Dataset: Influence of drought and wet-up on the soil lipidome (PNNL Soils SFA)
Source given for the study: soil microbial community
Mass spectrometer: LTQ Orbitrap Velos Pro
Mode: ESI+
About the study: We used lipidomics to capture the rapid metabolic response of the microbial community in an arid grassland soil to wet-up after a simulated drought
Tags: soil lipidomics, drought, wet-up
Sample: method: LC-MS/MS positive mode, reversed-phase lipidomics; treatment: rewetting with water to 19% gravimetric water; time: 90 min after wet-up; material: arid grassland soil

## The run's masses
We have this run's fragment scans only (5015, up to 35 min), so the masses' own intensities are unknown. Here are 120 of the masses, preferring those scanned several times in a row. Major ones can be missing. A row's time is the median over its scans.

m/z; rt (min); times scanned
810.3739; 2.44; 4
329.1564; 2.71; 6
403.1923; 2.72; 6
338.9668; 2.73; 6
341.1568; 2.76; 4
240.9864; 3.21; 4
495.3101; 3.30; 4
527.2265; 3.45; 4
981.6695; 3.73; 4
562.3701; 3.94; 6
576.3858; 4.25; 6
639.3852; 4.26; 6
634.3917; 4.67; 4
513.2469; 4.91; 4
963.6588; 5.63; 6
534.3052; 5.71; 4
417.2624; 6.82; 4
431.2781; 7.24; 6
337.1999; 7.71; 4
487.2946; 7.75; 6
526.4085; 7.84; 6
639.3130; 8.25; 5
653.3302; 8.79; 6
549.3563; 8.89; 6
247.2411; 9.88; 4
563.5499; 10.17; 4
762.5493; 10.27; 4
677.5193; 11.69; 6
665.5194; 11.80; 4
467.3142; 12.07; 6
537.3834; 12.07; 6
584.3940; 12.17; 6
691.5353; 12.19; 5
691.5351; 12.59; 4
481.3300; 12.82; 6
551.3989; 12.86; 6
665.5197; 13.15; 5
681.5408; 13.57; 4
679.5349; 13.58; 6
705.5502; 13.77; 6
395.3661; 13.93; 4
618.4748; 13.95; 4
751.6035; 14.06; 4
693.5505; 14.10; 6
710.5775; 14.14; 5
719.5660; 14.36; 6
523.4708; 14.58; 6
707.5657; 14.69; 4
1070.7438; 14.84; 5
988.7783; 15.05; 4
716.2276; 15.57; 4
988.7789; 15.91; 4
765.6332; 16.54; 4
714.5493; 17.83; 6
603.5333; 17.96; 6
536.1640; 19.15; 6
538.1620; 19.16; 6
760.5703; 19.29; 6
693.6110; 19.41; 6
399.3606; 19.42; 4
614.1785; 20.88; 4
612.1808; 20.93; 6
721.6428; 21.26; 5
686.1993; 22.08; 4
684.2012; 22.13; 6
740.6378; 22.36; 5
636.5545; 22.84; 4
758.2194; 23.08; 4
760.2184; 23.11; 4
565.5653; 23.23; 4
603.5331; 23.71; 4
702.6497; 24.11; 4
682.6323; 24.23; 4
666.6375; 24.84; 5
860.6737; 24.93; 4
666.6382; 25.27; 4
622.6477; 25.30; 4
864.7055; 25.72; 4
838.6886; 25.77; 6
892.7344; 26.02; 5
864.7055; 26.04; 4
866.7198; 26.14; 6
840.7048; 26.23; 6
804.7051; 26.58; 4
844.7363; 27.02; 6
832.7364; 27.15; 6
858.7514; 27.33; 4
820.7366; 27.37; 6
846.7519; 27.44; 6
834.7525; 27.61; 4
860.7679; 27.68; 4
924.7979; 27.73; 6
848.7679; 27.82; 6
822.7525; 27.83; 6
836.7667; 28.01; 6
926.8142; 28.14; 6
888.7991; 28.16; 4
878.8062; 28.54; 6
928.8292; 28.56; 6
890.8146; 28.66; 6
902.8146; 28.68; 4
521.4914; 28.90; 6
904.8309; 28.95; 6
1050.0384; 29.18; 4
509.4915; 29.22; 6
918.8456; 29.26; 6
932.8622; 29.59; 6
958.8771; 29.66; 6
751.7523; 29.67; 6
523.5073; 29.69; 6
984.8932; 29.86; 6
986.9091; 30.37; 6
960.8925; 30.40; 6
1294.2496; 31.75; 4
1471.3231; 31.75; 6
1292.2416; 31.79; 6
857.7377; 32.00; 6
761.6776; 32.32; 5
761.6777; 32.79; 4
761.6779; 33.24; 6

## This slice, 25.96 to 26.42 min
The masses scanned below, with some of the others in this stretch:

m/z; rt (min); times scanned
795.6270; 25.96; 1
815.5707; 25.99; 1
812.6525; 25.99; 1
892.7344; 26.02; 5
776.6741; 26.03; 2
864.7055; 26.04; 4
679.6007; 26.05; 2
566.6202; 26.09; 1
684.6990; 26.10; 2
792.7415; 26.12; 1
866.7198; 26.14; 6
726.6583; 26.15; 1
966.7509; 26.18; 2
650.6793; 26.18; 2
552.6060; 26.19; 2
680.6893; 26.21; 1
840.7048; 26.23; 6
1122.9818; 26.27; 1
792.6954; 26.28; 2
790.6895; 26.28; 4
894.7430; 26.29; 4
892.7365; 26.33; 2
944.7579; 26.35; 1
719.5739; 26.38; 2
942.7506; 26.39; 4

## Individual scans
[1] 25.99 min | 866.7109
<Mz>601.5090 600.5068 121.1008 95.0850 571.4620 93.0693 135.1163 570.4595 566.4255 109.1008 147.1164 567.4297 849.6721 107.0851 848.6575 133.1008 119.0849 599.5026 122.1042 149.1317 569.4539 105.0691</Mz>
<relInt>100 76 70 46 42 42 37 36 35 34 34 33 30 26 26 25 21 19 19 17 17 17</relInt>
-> Best ion formula, uncertain: C55H94NO6+. What was isolated is the M+2 isotope of that ion. (p = 0.69)

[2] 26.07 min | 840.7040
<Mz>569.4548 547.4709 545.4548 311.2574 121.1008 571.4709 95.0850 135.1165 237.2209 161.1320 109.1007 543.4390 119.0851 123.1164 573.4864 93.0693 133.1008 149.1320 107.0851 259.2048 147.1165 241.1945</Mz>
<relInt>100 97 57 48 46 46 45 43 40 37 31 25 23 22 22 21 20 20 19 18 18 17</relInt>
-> Lipid: TG 50:6 (C53H90O6, [M+NH4]+). Sum composition; the individual chains are not resolved.
Annotated peaks: 93.0693: C7H9+; 95.0850: C7H11+; 107.0851: C8H11+; 109.1007: C8H13+; 119.0851: C9H11+; 121.1008: C9H13+; 123.1164: C9H15+; 133.1008: C10H13+; 135.1165: C10H15+; 147.1165: C11H15+; 149.1320: C11H17+; 161.1320: C12H17+; 237.2209: C16H29O+; 241.1945: C18H25+; 259.2048: C18H27O+; 311.2574: C19H35O3+; 543.4390: C35H59O4+; 545.4548: C35H61O4+; 547.4709: C35H63O4+; 569.4548: C37H61O4+; 571.4709: C37H63O4+; 573.4864: C37H65O4+

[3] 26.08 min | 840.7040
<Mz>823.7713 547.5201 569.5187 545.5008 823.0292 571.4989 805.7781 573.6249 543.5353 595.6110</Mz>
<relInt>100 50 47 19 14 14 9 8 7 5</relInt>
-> Best ion formula, uncertain: C53H94NO6+.

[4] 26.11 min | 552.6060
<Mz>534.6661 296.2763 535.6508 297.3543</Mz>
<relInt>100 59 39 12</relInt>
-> Likely inorganic or metal-containing ion. (p = 0.80)

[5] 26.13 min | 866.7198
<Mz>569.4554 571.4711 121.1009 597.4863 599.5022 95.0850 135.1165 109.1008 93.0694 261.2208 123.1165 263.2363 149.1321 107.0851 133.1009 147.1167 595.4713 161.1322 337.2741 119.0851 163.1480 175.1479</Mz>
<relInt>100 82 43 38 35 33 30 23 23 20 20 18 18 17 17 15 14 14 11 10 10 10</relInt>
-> Lipid: TG 52:7 (C55H92O6, [M+NH4]+). Only the total of carbons and double bonds is known.
Annotated peaks: 93.0694: C7H9+; 95.0850: C7H11+; 107.0851: C8H11+; 109.1008: C8H13+; 119.0851: C9H11+; 121.1009: C9H13+; 123.1165: C9H15+; 133.1009: C10H13+; 135.1165: C10H15+; 147.1167: C11H15+; 149.1321: C11H17+; 161.1322: C12H17+; 163.1480: C12H19+; 175.1479: C13H19+; 261.2208: C18H29O+; 263.2363: C18H31O+; 337.2741: C21H37O3+; 569.4554: C37H61O4+; 571.4711: C37H63O4+; 595.4713: C39H63O4+; 597.4863: C39H65O4+; 599.5022: C39H67O4+

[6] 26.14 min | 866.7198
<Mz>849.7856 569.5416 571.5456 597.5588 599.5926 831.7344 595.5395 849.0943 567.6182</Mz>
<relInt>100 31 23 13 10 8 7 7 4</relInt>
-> Best ion formula, uncertain: C55H96NO6+. Much of the strong signal is not assigned to this ion.

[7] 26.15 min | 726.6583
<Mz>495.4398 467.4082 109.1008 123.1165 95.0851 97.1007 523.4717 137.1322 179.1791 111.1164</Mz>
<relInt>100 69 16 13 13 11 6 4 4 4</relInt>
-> Lipid: TG 41:0 (C44H84O6, [M+NH4]+). Only the total of carbons and double bonds is known.
Annotated peaks: 95.0851: C7H11+; 97.1007: C7H13+; 109.1008: C8H13+; 111.1164: C8H15+; 123.1165: C9H15+; 137.1322: C10H17+; 179.1791: C13H23+; 467.4082: C29H55O4+; 495.4398: C31H59O4+; 523.4717: C33H63O4+

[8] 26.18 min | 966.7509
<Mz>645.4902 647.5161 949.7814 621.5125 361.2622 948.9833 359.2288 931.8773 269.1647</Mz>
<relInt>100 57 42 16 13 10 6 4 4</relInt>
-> Best ion formula, uncertain: C63H100NO6+. (p = 0.76).
Annotated peaks: 621.5125: C41H67NO3+•; 645.4902: C46H63NO+•; 647.5161: C47H67O+

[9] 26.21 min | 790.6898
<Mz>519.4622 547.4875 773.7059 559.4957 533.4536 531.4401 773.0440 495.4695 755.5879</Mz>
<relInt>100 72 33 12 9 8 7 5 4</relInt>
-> C49H92NO6+; most likely C49H88O6 as [M+NH4]+. No structure assigned. This scan alone may not settle the call. (p = 0.92).
Annotated peaks: 519.4622: C30H63O6+; 531.4401: C34H59O4+; 533.4536: C34H61O4+; 559.4957: C36H65NO3+•

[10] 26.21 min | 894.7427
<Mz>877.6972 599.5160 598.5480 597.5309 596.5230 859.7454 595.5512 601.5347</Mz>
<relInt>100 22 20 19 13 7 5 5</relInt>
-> Best ion formula, uncertain: C57H98NO6+. What was isolated is the M+2 isotope of that ion.

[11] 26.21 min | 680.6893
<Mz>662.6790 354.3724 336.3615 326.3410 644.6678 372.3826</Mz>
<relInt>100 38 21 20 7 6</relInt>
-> Likely the lipid Cer 44:0;O2 (C44H89NO3, [M+H]+). (p = 0.87).
Annotated peaks: 326.3410: C21H44NO+; 336.3615: C23H46N+; 354.3724: C23H48NO+; 372.3826: C23H50NO2+; 644.6678: C44H86NO+ (loss of 2 H2O); 662.6790: C44H88NO2+ (loss of H2O)

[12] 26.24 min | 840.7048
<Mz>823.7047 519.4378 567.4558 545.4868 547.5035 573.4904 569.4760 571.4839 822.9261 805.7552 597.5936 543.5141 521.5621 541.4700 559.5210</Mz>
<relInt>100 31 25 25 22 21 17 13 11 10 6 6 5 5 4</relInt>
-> Best ion formula, uncertain: C53H94NO6+. (p = 0.84). Class: Glycerolipids.
Annotated peaks: 519.4378: C33H59O4+; 521.5621: C36H73O+; 543.5141: C37H67O2+; 559.5210: C41H67+; 569.4760: C34H65O6+; 597.5936: C42H77O+; 823.7047: C53H93NO5+•

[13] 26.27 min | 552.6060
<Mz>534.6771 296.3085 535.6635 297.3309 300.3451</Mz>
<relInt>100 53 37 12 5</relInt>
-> Best ion formula, uncertain: C37H78NO+. This scan alone may not settle the call.

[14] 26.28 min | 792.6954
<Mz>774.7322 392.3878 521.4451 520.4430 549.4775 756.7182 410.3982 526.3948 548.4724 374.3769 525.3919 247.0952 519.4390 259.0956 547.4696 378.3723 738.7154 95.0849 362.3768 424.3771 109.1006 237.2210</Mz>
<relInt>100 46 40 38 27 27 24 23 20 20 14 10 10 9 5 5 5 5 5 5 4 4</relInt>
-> Best ion formula, uncertain: C49H92NO6+. What was isolated is the M+2 isotope of that ion.

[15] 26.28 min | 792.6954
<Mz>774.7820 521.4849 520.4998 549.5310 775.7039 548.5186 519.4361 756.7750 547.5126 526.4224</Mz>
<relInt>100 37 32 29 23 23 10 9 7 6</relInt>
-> Composition C49H92NO6+; not identified further. What was isolated is the M+2 isotope of that ion.

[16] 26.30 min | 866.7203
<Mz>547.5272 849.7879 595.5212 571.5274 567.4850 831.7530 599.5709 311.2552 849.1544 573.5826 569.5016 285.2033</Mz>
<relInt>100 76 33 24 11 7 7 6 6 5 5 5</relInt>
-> Best ion formula, uncertain: C55H96NO6+. This scan alone may not settle the call.

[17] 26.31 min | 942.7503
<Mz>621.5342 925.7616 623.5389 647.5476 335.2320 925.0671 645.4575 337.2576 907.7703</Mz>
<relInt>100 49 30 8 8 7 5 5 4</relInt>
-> Best ion formula, uncertain: C61H100NO6+. This scan alone may not settle the call.

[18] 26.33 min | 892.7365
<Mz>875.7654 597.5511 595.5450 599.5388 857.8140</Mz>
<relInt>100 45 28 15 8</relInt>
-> Best ion formula, uncertain: C57H98NO6+. Much of the strong signal is not assigned to this ion.

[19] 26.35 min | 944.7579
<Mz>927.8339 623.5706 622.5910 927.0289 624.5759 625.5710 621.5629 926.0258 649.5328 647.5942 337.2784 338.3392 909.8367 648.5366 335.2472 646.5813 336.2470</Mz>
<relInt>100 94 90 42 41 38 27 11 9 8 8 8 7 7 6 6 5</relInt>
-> Best ion formula, uncertain: C61H100NO6+. What was isolated is the M+2 isotope of that ion.

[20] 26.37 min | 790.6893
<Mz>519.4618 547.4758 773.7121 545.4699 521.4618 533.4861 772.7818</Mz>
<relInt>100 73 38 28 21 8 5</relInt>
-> Composition C49H92NO6+; not identified further. This scan alone may not settle the call.

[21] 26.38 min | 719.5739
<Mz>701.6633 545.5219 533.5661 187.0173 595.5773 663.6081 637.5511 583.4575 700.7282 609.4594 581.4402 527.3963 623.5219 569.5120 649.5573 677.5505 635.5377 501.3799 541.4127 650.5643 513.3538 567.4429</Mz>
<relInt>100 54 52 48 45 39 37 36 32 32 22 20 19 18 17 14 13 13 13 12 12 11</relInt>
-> Composition C51H75O2+; not identified further. This scan alone may not settle the call. Much of the strong signal is not assigned to this ion.

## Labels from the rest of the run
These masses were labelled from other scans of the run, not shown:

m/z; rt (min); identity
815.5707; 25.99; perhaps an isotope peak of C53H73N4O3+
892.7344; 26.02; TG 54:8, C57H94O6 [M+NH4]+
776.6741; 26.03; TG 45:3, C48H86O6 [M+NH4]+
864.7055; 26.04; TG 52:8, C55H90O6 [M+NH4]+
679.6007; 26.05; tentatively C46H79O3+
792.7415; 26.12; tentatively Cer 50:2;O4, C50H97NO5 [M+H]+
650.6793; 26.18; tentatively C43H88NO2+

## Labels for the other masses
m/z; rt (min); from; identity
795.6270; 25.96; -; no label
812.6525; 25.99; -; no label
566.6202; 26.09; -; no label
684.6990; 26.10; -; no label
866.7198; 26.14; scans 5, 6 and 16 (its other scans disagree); TG 52:7, C55H92O6 [M+NH4]+
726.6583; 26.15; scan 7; TG 41:0, C44H84O6 [M+NH4]+
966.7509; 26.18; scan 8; tentatively C63H100NO6+
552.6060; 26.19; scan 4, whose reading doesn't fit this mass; no label
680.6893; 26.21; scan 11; likely Cer 44:0;O2, C44H89NO3 [M+H]+
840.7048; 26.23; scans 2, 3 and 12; TG 50:6, C53H90O6 [M+NH4]+
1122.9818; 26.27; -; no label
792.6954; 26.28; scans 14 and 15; perhaps an isotope peak of C49H92NO6+
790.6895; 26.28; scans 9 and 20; probably C49H88O6 [M+NH4]+
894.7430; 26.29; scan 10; perhaps an isotope peak of C57H98NO6+
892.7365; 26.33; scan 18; tentatively C57H98NO6+ (the spectrum may be mixed)
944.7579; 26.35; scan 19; perhaps an isotope peak of C61H100NO6+
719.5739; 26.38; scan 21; probably C51H75O2+ (the spectrum may be mixed)
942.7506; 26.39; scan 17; tentatively C61H100NO6+